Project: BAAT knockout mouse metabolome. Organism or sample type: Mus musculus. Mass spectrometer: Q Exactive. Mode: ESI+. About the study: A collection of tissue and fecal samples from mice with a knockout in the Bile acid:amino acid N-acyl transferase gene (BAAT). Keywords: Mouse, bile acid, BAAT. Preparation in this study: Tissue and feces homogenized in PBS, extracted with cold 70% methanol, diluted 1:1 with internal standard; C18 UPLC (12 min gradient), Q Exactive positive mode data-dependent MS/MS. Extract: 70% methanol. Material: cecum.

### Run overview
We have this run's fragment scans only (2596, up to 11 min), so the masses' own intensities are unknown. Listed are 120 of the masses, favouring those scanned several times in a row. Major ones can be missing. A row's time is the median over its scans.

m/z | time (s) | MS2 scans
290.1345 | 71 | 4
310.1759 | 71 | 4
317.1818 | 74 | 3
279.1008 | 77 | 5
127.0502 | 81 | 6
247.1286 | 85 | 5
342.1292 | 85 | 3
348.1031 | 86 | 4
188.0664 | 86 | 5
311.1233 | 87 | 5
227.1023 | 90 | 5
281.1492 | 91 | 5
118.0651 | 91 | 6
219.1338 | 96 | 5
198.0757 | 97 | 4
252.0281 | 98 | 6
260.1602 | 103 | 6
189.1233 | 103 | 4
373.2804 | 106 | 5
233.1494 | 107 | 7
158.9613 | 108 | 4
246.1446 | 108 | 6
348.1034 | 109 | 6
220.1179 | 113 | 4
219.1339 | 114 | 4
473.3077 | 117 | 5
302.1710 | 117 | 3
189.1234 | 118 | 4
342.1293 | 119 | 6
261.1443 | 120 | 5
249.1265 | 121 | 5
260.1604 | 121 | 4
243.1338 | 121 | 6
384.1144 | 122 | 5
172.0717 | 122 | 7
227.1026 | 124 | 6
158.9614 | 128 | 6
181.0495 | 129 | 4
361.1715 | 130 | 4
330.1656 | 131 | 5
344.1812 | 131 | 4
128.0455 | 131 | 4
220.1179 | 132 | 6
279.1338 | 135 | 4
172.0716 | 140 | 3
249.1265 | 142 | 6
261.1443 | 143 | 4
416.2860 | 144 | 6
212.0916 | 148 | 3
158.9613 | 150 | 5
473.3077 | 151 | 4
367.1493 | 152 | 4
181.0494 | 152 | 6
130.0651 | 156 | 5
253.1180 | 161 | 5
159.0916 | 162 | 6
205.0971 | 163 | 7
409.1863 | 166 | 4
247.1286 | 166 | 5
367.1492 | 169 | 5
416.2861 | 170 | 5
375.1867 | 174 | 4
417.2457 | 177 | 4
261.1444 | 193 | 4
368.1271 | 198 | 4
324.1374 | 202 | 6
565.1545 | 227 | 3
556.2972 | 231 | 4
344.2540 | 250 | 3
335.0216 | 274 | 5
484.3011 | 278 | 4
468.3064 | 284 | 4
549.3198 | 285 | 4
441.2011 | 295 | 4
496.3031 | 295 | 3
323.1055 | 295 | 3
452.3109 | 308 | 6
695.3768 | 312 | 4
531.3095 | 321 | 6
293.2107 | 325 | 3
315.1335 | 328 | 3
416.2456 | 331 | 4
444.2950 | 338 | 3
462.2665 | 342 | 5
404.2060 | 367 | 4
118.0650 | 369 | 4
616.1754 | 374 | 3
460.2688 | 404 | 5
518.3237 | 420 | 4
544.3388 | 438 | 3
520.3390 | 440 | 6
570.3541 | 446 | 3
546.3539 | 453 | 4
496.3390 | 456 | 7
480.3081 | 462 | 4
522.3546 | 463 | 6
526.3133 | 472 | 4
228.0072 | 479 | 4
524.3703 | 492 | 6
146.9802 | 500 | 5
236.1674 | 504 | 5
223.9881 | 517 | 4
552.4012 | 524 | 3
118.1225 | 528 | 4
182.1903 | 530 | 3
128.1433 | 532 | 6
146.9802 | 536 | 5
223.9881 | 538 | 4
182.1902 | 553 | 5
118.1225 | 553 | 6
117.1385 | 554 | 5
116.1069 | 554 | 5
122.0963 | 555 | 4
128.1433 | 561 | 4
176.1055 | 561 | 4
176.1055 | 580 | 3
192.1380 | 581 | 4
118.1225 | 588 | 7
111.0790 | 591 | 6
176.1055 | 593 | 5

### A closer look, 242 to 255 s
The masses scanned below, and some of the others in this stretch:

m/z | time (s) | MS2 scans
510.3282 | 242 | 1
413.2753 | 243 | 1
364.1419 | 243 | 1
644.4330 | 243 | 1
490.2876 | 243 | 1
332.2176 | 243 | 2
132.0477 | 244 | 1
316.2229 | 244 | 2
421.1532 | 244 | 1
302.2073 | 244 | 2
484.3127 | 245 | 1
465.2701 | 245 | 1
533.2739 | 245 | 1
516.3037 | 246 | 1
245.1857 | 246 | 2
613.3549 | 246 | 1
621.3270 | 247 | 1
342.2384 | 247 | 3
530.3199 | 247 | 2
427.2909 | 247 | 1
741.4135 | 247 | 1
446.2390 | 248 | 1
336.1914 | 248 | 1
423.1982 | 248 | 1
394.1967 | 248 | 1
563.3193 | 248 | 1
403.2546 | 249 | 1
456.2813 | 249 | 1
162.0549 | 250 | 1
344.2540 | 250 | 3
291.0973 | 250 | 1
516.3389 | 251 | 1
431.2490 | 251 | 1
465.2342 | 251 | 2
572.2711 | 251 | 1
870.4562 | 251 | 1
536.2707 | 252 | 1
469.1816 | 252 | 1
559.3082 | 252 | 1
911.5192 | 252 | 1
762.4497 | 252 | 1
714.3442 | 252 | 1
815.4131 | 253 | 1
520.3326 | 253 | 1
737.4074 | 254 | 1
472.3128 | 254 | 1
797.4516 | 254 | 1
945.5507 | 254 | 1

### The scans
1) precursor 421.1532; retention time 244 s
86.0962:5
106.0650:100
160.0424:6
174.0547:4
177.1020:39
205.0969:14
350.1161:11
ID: [M+H]+ of C19H24N4O5S; a weak lead is CC(N)C(=O)NC(C(=O)NC1C(=O)N2C1SC(C)(C)C2C(=O)O)c1ccccc1 or something close to it. Class: Peptidomimetics.
Fragment ions:
- 350.1161 C16H20N3O4S+
- 205.0969 C11H13N2O2+
- 177.1020 C10H13N2O+
- 174.0547 C10H8NO2+
- 160.0424 C6H10NO2S+
- 106.0650 C7H8N+
- 86.0962 C5H12N+

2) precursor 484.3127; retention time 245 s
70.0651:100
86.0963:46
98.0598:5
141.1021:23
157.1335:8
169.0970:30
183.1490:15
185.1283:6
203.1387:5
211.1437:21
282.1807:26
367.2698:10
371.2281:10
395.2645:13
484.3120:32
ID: Likely formula C23H41N5O6 ([M+H]+, ion C23H42N5O6+). Class: Polypeptides.
Ranked candidates for C23H41N5O6 [M+H]+:
- CCC(C)C(N)C(=O)N1CCCC1C(=O)NC(C)C(=O)NC(C(=O)NC(C)C(=O)O)C(C)CC (in silico), p=9%
- CCC(C)C(NC(=O)C(C)NC(=O)C1CCCN1C(=O)C(N)CC(C)C)C(=O)NC(C)C(=O)O (in silico), p=3%
- other, p=88%
Fragment ions:
- 484.3120 precursor
- 395.2645 C20H35N4O4+
- 371.2281 C17H31N4O5+
- 367.2698 C19H35N4O3+
- 282.1807 C14H24N3O3+
- 211.1437 C11H19N2O2+
- 203.1387 C9H19N2O3+
- 185.1283 C9H17N2O2+
- 183.1490 C10H19N2O+
- 169.0970 C8H13N2O2+
- 157.1335 C8H17N2O+
- 141.1021 C7H13N2O+
- 98.0598 C5H8NO+
- 86.0963 C5H12N+
- 70.0651 C4H8N+

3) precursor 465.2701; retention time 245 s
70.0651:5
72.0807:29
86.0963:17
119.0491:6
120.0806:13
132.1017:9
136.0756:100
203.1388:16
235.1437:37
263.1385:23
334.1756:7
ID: Likely formula C23H36N4O6 ([M+H]+, ion C23H37N4O6+).
Fragment ions:
- 334.1756 C17H24N3O4+
- 263.1385 C14H19N2O3+
- 235.1437 C13H19N2O2+
- 203.1388 C9H19N2O3+
- 136.0756 C8H10NO+
- 132.1017 C6H14NO2+
- 120.0806 C8H10N+
- 119.0491 C8H7O+
- 86.0963 C5H12N+
- 72.0807 C4H10N+
- 70.0651 C4H8N+

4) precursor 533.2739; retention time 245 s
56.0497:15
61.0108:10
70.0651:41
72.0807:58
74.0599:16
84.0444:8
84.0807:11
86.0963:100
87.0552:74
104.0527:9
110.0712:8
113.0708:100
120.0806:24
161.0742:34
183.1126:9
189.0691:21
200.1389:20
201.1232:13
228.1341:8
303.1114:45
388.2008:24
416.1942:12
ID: Likely formula C22H40N6O7S ([M+H]+, ion C22H41N6O7S+). Class: Carboxylic acids and derivatives.
Ranked candidates for C22H40N6O7S [M+H]+:
- CCC(C)C(NC(=O)C(CC(N)=O)NC(=O)C(CCSC)NC(=O)CN)C(=O)NC(C(=O)O)C(C)C (in silico), p=16%
- other, p=84%
Fragment ions:
- 388.2008 C16H30N5O4S+
- 303.1114 C11H19N4O4S+
- 228.1341 C10H18N3O3+
- 201.1232 C9H17N2O3+
- 200.1389 C9H18N3O2+
- 183.1126 C9H15N2O2+
- 161.0742 C6H13N2OS+
- 120.0806 C8H10N+
- 113.0708 C5H9N2O+
- 110.0712 C5H8N3+
- 104.0527 C4H10NS+
- 87.0552 C3H7N2O+
- 86.0963 C5H12N+
- 84.0807 C5H10N+
- 84.0444 C4H6NO+
- 74.0599 C3H8NO+
- 72.0807 C4H10N+
- 70.0651 C4H8N+
- 61.0108 C2H5S+
- 56.0497 C3H6N+

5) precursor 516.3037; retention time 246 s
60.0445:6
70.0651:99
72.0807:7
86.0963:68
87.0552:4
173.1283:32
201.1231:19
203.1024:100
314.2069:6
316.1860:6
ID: Likely formula C23H41N5O8 ([M+H]+, ion C23H42N5O8+). Class: Polypeptides.
Fragment ions:
- 316.1860 C14H26N3O5+
- 314.2069 C15H28N3O4+
- 203.1024 C8H15N2O4+
- 201.1231 C9H17N2O3+
- 173.1283 C8H17N2O2+
- 87.0552 C3H7N2O+
- 86.0963 C5H12N+
- 72.0807 C4H10N+
- 70.0651 C4H8N+
- 60.0445 C2H6NO+

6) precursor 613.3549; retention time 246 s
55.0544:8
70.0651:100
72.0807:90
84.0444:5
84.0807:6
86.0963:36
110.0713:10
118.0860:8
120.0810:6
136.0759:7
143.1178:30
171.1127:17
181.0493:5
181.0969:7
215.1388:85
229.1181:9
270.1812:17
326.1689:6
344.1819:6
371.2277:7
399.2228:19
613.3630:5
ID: Likely formula C28H48N6O9 ([M+H]+, ion C28H49N6O9+).
Fragment ions:
- 399.2228 C18H31N4O6+
- 344.1819 C15H26N3O6+
- 270.1812 C13H24N3O3+
- 229.1181 C10H17N2O4+
- 215.1388 C10H19N2O3+
- 181.0969 C9H13N2O2+
- 181.0493 C9H9O4+
- 171.1127 C8H15N2O2+
- 143.1178 C7H15N2O+
- 136.0759 C8H10NO+
- 120.0810 C8H10N+
- 118.0860 C5H12NO2+
- 110.0713 C5H8N3+
- 86.0963 C5H12N+
- 84.0807 C5H10N+
- 84.0444 C4H6NO+
- 72.0807 C4H10N+
- 70.0651 C4H8N+
- 55.0544 C4H7+

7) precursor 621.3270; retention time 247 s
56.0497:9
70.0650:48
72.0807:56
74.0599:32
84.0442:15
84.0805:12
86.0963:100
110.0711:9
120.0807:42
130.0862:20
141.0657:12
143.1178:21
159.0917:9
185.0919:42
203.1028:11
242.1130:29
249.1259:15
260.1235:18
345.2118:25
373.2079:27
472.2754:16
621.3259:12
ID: Likely formula C26H48N6O9S ([M+H]+, ion C26H49N6O9S+). Class: Carboxylic acids and derivatives.
Fragment ions:
- 621.3259 precursor
- 472.2754 C21H38N5O7+
- 373.2079 C16H29N4O6+
- 260.1235 C10H18N3O5+
- 249.1259 C10H21N2O3S+
- 242.1130 C10H16N3O4+
- 185.0919 C8H13N2O3+
- 159.0917 C10H11N2+
- 143.1178 C7H15N2O+
- 141.0657 C6H9N2O2+
- 130.0862 C6H12NO2+
- 120.0807 C8H10N+
- 110.0711 C5H8N3+
- 86.0963 C5H12N+
- 84.0805 C5H10N+
- 84.0442 C4H6NO+
- 74.0599 C3H8NO+
- 72.0807 C4H10N+
- 70.0650 C4H8N+
- 56.0497 C3H6N+

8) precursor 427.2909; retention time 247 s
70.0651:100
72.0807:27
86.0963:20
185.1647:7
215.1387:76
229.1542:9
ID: Likely formula C21H38N4O5 ([M+H]+, ion C21H39N4O5+). Class: Polypeptides.
Ranked candidates for C21H38N4O5 [M+H]+:
- CC(C)CC(NC(=O)C(N)C(C)C)C(=O)N1CCCC1C(=O)NC(C(=O)O)C(C)C, p=15%
- CCC(C)C(NC(=O)C(N)C(C)C)C(=O)N1CCCC1C(=O)NC(C(=O)O)C(C)C (in silico), p=7%
- other, p=78%
Fragment ions:
- 229.1542 C11H21N2O3+
- 215.1387 C10H19N2O3+
- 185.1647 C10H21N2O+
- 86.0963 C5H12N+
- 72.0807 C4H10N+
- 70.0651 C4H8N+

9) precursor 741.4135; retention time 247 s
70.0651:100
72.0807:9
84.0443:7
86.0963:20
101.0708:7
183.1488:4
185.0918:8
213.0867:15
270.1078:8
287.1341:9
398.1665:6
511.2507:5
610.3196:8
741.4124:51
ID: Ion formula probably C33H57N8O11+. A better scan would help confirm this.
Fragment ions:
- 741.4124 precursor
- 511.2507 C22H35N6O8+
- 270.1078 C11H16N3O5+
- 213.0867 C9H13N2O4+
- 185.0918 C8H13N2O3+
- 183.1488 C10H19N2O+
- 101.0708 C4H9N2O+
- 86.0963 C5H12N+
- 84.0443 C4H6NO+
- 72.0807 C4H10N+
- 70.0651 C4H8N+

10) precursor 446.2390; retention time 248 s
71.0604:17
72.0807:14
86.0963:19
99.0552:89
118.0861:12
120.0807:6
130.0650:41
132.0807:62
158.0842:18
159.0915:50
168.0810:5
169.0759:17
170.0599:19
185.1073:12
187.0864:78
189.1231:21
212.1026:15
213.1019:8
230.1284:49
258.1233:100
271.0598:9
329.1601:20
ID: Likely formula C22H31N5O5 ([M+H]+, ion C22H32N5O5+). Class: Polypeptides.
Ranked candidates for C22H31N5O5 [M+H]+:
- CC(N)C(=O)NC(Cc1c[nH]c2ccccc12)C(=O)NC(C)C(=O)NC(C(=O)O)C(C)C (in silico), p=21%
- other, p=79%
Fragment ions:
- 329.1601 C17H21N4O3+
- 271.0598 C15H11O5+
- 258.1233 C14H16N3O2+
- 230.1284 C13H16N3O+
- 213.1019 C13H13N2O+
- 212.1026 C9H14N3O3+
- 189.1231 C8H17N2O3+
- 187.0864 C11H11N2O+
- 185.1073 C12H13N2+
- 170.0599 C11H8NO+
- 169.0759 C11H9N2+
- 168.0810 C12H10N+
- 159.0915 C10H11N2+
- 158.0842 C10H10N2+•
- 132.0807 C9H10N+
- 130.0650 C9H8N+
- 120.0807 C8H10N+
- 118.0861 C5H12NO2+
- 99.0552 C4H7N2O+
- 86.0963 C5H12N+
- 72.0807 C4H10N+
- 71.0604 C3H7N2+

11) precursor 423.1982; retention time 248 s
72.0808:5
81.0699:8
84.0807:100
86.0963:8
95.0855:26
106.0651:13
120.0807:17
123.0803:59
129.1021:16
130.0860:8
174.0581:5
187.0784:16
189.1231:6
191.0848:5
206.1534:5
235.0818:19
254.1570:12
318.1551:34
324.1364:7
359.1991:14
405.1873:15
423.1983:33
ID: Likely formula C18H34N2O5S2 ([M+H]+, ion C18H35N2O5S2+). Class: Carboxylic acids and derivatives.
Fragment ions:
- 423.1983 precursor
- 405.1873 C18H33N2O4S2+
- 359.1991 C17H31N2O4S+
- 318.1551 C15H28NO2S2+
- 254.1570 C14H24NOS+
- 235.0818 C10H19O2S2+
- 206.1534 C13H20NO+
- 189.1231 C8H17N2O3+
- 187.0784 C9H15O2S+
- 174.0581 C7H12NO2S+
- 130.0860 C6H12NO2+
- 129.1021 C6H13N2O+
- 123.0803 C8H11O+
- 120.0807 C8H10N+
- 106.0651 C7H8N+
- 95.0855 C7H11+
- 86.0963 C5H12N+
- 84.0807 C5H10N+
- 81.0699 C6H9+
- 72.0808 C4H10N+

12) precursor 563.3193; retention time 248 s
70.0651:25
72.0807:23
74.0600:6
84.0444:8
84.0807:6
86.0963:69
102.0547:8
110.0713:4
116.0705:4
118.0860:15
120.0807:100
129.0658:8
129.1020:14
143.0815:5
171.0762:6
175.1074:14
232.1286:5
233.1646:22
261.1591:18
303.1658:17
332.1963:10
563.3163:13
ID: Likely formula C27H42N6O7 ([M+H]+, ion C27H43N6O7+). Class: Carboxylic acids and derivatives. A better scan would help confirm this.
Ranked candidates for C27H42N6O7 [M+H]+:
- CC(NC(=O)C(NC(=O)C(NC(=O)C(C)NC(=O)C(Cc1ccccc1)NC(=O)CN)C(C)C)C(C)C)C(=O)O (in silico), p=12%
- other, p=88%
Fragment ions:
- 563.3163 precursor
- 332.1963 C18H26N3O3+
- 303.1658 C12H23N4O5+
- 261.1591 C15H21N2O2+
- 233.1646 C14H21N2O+
- 232.1286 C9H18N3O4+
- 175.1074 C7H15N2O3+
- 171.0762 C7H11N2O3+
- 143.0815 C6H11N2O2+
- 129.1020 C6H13N2O+
- 129.0658 C5H9N2O2+
- 120.0807 C8H10N+
- 118.0860 C5H12NO2+
- 116.0705 C5H10NO2+
- 110.0713 C5H8N3+
- 102.0547 C4H8NO2+
- 86.0963 C5H12N+
- 84.0807 C5H10N+
- 84.0444 C4H6NO+
- 74.0600 C3H8NO+
- 72.0807 C4H10N+
- 70.0651 C4H8N+

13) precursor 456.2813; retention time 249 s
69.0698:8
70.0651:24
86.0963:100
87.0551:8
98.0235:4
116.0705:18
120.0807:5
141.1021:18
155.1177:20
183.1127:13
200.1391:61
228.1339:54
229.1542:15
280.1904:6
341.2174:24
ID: Likely formula C21H37N5O6 ([M+H]+, ion C21H38N5O6+).
Fragment ions:
- 341.2174 C16H29N4O4+
- 280.1904 C16H26NO3+
- 229.1542 C11H21N2O3+
- 228.1339 C10H18N3O3+
- 200.1391 C9H18N3O2+
- 183.1127 C9H15N2O2+
- 155.1177 C8H15N2O+
- 141.1021 C7H13N2O+
- 120.0807 C8H10N+
- 116.0705 C5H10NO2+
- 98.0235 C4H4NO2+
- 87.0551 C3H7N2O+
- 86.0963 C5H12N+
- 70.0651 C4H8N+
- 69.0698 C5H9+

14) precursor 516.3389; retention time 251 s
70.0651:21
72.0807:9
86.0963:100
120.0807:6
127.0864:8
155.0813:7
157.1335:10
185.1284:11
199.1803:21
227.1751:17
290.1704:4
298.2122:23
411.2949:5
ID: Likely formula C24H45N5O7 ([M+H]+, ion C24H46N5O7+).
Fragment ions:
- 411.2949 C21H39N4O4+
- 298.2122 C15H28N3O3+
- 290.1704 C12H24N3O5+
- 227.1751 C12H23N2O2+
- 199.1803 C11H23N2O+
- 185.1284 C9H17N2O2+
- 157.1335 C8H17N2O+
- 155.0813 C7H11N2O2+
- 127.0864 C6H11N2O+
- 120.0807 C8H10N+
- 86.0963 C5H12N+
- 72.0807 C4H10N+
- 70.0651 C4H8N+

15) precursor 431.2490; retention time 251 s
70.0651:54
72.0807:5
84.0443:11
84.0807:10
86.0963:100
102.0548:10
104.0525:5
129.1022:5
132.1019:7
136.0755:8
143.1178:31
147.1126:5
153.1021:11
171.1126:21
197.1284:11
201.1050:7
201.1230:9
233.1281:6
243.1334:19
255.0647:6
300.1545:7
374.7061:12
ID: Likely formula C19H34N4O7 ([M+H]+, ion C19H35N4O7+). Class: Polypeptides.
Fragment ions:
- 300.1545 C13H22N3O5+
- 243.1334 C11H19N2O4+
- 233.1281 C13H17N2O2+
- 201.1230 C9H17N2O3+
- 197.1284 C10H17N2O2+
- 171.1126 C8H15N2O2+
- 153.1021 C8H13N2O+
- 147.1126 C6H15N2O2+
- 143.1178 C7H15N2O+
- 136.0755 C8H10NO+
- 132.1019 C6H14NO2+
- 129.1022 C6H13N2O+
- 102.0548 C4H8NO2+
- 86.0963 C5H12N+
- 84.0807 C5H10N+
- 84.0443 C4H6NO+
- 72.0807 C4H10N+
- 70.0651 C4H8N+

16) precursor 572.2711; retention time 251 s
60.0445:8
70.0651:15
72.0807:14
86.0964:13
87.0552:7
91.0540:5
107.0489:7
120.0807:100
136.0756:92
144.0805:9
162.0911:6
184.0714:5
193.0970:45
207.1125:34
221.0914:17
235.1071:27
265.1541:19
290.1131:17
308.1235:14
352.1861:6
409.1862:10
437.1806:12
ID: Likely formula C28H37N5O8 ([M+H]+, ion C28H38N5O8+).
Ranked candidates for C28H37N5O8 [M+H]+:
- CC(C)C(NC(=O)C(Cc1ccccc1)NC(=O)C(CO)NC(=O)C(Cc1ccc(O)cc1)NC(=O)CN)C(=O)O (in silico), p=21%
- other, p=79%
Fragment ions:
- 437.1806 C23H25N4O5+
- 352.1861 C17H26N3O5+
- 308.1235 C14H18N3O5+
- 290.1131 C14H16N3O4+
- 265.1541 C14H21N2O3+
- 235.1071 C12H15N2O3+
- 221.0914 C11H13N2O3+
- 207.1125 C11H15N2O2+
- 193.0970 C10H13N2O2+
- 184.0714 C7H10N3O3+
- 162.0911 C10H12NO+
- 144.0805 C10H10N+
- 136.0756 C8H10NO+
- 120.0807 C8H10N+
- 107.0489 C7H7O+
- 91.0540 C7H7+
- 87.0552 C3H7N2O+
- 86.0964 C5H12N+
- 72.0807 C4H10N+
- 70.0651 C4H8N+
- 60.0445 C2H6NO+

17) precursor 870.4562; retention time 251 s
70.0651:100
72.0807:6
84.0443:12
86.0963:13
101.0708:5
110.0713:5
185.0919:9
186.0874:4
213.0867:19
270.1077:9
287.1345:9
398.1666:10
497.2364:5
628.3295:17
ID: Likely formula C38H63N9O14 ([M+H]+, ion C38H64N9O14+). Class: Polypeptides.
Fragment ions:
- 287.1345 C11H19N4O5+
- 270.1077 C11H16N3O5+
- 213.0867 C9H13N2O4+
- 186.0874 C7H12N3O3+
- 185.0919 C8H13N2O3+
- 110.0713 C5H8N3+
- 101.0708 C4H9N2O+
- 86.0963 C5H12N+
- 84.0443 C4H6NO+
- 72.0807 C4H10N+
- 70.0651 C4H8N+

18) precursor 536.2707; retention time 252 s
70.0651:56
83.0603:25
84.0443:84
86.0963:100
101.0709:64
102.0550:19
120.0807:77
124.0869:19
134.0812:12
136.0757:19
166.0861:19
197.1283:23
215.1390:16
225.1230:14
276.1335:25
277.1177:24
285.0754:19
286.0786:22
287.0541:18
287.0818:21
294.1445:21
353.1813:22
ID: Likely formula C25H37N5O8 ([M+H]+, ion C25H38N5O8+).
Ranked candidates for C25H37N5O8 [M+H]+:
- CC(C)CC(NC(=O)C(N)CCC(=O)O)C(=O)NC(CCC(N)=O)C(=O)NC(Cc1ccccc1)C(=O)O (in silico), p=15%
- other, p=85%
Fragment ions:
- 353.1813 C16H25N4O5+
- 294.1445 C14H20N3O4+
- 287.0818 C18H11N2O2+
- 287.0541 C15H11O6+
- 286.0786 C9H12N5O6+
- 285.0754 C16H13O5+
- 277.1177 C14H17N2O4+
- 276.1335 C14H18N3O3+
- 225.1230 C11H17N2O3+
- 215.1390 C10H19N2O3+
- 197.1283 C10H17N2O2+
- 166.0861 C9H12NO2+
- 136.0757 C8H10NO+
- 134.0812 C5H12NO3+
- 124.0869 C6H10N3+
- 120.0807 C8H10N+
- 102.0550 C4H8NO2+
- 101.0709 C4H9N2O+
- 86.0963 C5H12N+
- 84.0443 C4H6NO+
- 83.0603 C4H7N2+
- 70.0651 C4H8N+

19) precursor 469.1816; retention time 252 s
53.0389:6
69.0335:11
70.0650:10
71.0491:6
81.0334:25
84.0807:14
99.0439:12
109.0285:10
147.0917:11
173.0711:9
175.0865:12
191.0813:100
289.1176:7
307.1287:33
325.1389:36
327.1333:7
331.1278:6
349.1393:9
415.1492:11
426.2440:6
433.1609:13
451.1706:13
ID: Ion formula probably C21H29N2O10+.
Fragment ions:
- 451.1706 C21H27N2O9+
- 433.1609 C21H25N2O8+
- 415.1492 C21H23N2O7+
- 349.1393 C17H21N2O6+
- 331.1278 C17H19N2O5+
- 327.1333 C18H19N2O4+
- 325.1389 C15H21N2O6+
- 307.1287 C15H19N2O5+
- 289.1176 C15H17N2O4+
- 191.0813 C10H11N2O2+
- 175.0865 C10H11N2O+
- 173.0711 C10H9N2O+
- 147.0917 C9H11N2+
- 109.0285 C6H5O2+
- 99.0439 C5H7O2+
- 84.0807 C5H10N+
- 81.0334 C5H5O+
- 71.0491 C4H7O+
- 70.0650 C4H8N+
- 69.0335 C4H5O+
- 53.0389 C4H5+

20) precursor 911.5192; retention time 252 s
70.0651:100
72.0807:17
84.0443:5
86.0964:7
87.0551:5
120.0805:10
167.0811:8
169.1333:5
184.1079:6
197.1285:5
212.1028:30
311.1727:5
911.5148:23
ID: By mass alone: 167.0811 C8H11N2O2+, 120.0805 C8H10N+, 86.0964 C5H12N+, 84.0443 C4H6NO+, 72.0807 C4H10N+, 70.0651 C4H8N+.

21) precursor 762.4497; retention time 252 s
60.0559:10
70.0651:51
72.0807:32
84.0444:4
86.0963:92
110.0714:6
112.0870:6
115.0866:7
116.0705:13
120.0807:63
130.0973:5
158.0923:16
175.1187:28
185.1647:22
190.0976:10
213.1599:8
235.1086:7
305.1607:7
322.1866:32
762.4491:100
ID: Composition C36H60N9O9+; not identified further.
Fragment ions:
- 762.4491 precursor
- 305.1607 C15H21N4O3+
- 213.1599 C11H21N2O2+
- 190.0976 C10H12N3O+
- 185.1647 C10H21N2O+
- 175.1187 C6H15N4O2+
- 158.0923 C6H12N3O2+
- 130.0973 C5H12N3O+
- 120.0807 C8H10N+
- 116.0705 C5H10NO2+
- 115.0866 C5H11N2O+
- 112.0870 C5H10N3+
- 110.0714 C5H8N3+
- 86.0963 C5H12N+
- 84.0444 C4H6NO+
- 72.0807 C4H10N+
- 70.0651 C4H8N+

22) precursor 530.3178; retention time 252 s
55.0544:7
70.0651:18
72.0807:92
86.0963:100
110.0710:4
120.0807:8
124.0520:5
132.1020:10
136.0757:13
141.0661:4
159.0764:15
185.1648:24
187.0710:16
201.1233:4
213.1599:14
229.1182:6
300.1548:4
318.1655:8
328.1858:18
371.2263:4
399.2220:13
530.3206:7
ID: Likely formula C24H43N5O8 ([M+H]+, ion C24H44N5O8+).
Fragment ions:
- 530.3206 precursor
- 399.2220 C18H31N4O6+
- 328.1858 C15H26N3O5+
- 318.1655 C13H24N3O6+
- 300.1548 C13H22N3O5+
- 229.1182 C10H17N2O4+
- 213.1599 C11H21N2O2+
- 201.1233 C9H17N2O3+
- 187.0710 C7H11N2O4+
- 185.1648 C10H21N2O+
- 159.0764 C6H11N2O3+
- 141.0661 C6H9N2O2+
- 136.0757 C8H10NO+
- 132.1020 C6H14NO2+
- 120.0807 C8H10N+
- 110.0710 C5H8N3+
- 86.0963 C5H12N+
- 72.0807 C4H10N+
- 70.0651 C4H8N+
- 55.0544 C4H7+

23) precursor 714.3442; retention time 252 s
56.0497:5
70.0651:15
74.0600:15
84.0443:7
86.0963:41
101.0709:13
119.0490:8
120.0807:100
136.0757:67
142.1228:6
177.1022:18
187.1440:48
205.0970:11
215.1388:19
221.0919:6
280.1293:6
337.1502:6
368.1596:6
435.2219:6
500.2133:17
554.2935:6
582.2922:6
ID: Likely formula C34H47N7O10 ([M+H]+, ion C34H48N7O10+). Class: Polypeptides.
Ranked candidates for C34H47N7O10 [M+H]+:
- CC(C)CC(NC(=O)C(N)C(C)O)C(=O)NC(Cc1ccc(O)cc1)C(=O)NCC(=O)NC(Cc1ccccc1)C(=O)NC(CC(N)=O)C(=O)O (in silico), p=17%
- other, p=83%
Fragment ions:
- 582.2922 C30H40N5O7+
- 500.2133 C24H30N5O7+
- 368.1596 C20H22N3O4+
- 221.0919 C11H13N2O3+
- 215.1388 C10H19N2O3+
- 205.0970 C11H13N2O2+
- 187.1440 C9H19N2O2+
- 177.1022 C10H13N2O+
- 142.1228 C8H16NO+
- 136.0757 C8H10NO+
- 120.0807 C8H10N+
- 119.0490 C8H7O+
- 101.0709 C4H9N2O+
- 86.0963 C5H12N+
- 84.0443 C4H6NO+
- 74.0600 C3H8NO+
- 70.0651 C4H8N+
- 56.0497 C3H6N+

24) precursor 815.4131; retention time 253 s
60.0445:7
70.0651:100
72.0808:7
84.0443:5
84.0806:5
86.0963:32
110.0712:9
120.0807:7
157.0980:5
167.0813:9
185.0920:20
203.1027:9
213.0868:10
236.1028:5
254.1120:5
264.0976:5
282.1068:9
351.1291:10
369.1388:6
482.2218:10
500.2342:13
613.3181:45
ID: By mass alone: 167.0813 C8H11N2O2+, 120.0807 C8H10N+, 110.0712 C5H8N3+, 86.0963 C5H12N+, 84.0806 C5H10N+, 84.0443 C4H6NO+, 72.0808 C4H10N+, 70.0651 C4H8N+, 60.0445 C2H6NO+.

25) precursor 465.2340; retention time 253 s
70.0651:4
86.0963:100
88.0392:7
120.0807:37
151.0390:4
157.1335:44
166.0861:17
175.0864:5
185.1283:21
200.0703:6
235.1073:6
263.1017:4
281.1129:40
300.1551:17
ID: Likely formula C22H32N4O7 ([M+H]+, ion C22H33N4O7+). Class: Polypeptides.
Ranked candidates for C22H32N4O7 [M+H]+:
- CC(C)CC(NC(=O)C(C)N)C(=O)NC(CC(=O)O)C(=O)NC(Cc1ccccc1)C(=O)O (in silico), p=14%
- CCC(C)C(NC(=O)C(C)N)C(=O)NC(CC(=O)O)C(=O)NC(Cc1ccccc1)C(=O)O (in silico), p=3%
- other, p=83%
Fragment ions:
- 300.1551 C13H22N3O5+
- 281.1129 C13H17N2O5+
- 263.1017 C13H15N2O4+
- 235.1073 C12H15N2O3+
- 200.0703 C12H10NO2+
- 185.1283 C9H17N2O2+
- 175.0864 C10H11N2O+
- 166.0861 C9H12NO2+
- 157.1335 C8H17N2O+
- 151.0390 C8H7O3+
- 120.0807 C8H10N+
- 88.0392 C3H6NO2+
- 86.0963 C5H12N+
- 70.0651 C4H8N+

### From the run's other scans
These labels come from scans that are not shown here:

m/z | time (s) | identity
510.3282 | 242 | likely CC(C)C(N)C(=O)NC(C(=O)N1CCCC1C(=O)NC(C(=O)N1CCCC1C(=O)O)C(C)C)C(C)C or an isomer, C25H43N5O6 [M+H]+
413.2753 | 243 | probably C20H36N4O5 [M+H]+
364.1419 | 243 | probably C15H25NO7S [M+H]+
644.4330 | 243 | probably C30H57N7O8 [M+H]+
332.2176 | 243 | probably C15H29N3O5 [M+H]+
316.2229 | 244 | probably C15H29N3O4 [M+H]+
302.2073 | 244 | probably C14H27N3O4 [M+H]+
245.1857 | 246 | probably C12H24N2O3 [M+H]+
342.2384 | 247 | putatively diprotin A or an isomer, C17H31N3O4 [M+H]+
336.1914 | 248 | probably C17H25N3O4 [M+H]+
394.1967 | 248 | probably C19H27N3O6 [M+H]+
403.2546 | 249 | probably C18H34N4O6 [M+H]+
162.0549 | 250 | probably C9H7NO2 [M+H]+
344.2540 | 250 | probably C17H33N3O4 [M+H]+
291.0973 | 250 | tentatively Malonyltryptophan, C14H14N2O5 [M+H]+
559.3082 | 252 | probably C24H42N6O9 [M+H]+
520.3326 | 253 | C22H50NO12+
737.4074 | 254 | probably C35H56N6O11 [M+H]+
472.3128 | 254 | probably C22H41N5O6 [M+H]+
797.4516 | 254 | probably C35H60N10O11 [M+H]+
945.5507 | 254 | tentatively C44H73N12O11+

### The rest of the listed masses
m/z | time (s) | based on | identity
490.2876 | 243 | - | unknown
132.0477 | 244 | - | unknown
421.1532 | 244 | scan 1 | tentatively CC(N)C(=O)NC(C(=O)NC1C(=O)N2C1SC(C)(C)C2C(=O)O)c1ccccc1 or an isomer, C19H24N4O5S [M+H]+
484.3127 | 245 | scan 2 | probably C23H41N5O6 [M+H]+
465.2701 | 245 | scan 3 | probably C23H36N4O6 [M+H]+
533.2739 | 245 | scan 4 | probably C22H40N6O7S [M+H]+
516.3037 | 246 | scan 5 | probably C23H41N5O8 [M+H]+
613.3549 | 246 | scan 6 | probably C28H48N6O9 [M+H]+
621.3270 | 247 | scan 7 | probably C26H48N6O9S [M+H]+
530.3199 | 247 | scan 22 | probably C24H43N5O8 [M+H]+
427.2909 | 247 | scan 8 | probably C21H38N4O5 [M+H]+
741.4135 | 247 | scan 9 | tentatively C33H57N8O11+
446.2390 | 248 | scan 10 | probably C22H31N5O5 [M+H]+
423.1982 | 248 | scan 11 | probably C18H34N2O5S2 [M+H]+
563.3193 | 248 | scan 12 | probably C27H42N6O7 [M+H]+
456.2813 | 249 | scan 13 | probably C21H37N5O6 [M+H]+
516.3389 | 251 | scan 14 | probably C24H45N5O7 [M+H]+
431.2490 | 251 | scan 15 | probably C19H34N4O7 [M+H]+
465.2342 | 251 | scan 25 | probably C22H32N4O7 [M+H]+
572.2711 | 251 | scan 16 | probably C28H37N5O8 [M+H]+
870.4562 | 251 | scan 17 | probably C38H63N9O14 [M+H]+
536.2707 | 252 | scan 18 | probably C25H37N5O8 [M+H]+
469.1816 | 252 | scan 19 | tentatively C21H29N2O10+
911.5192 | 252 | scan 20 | unknown
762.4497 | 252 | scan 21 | C36H60N9O9+
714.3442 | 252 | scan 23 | probably C34H47N7O10 [M+H]+
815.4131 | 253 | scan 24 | unknown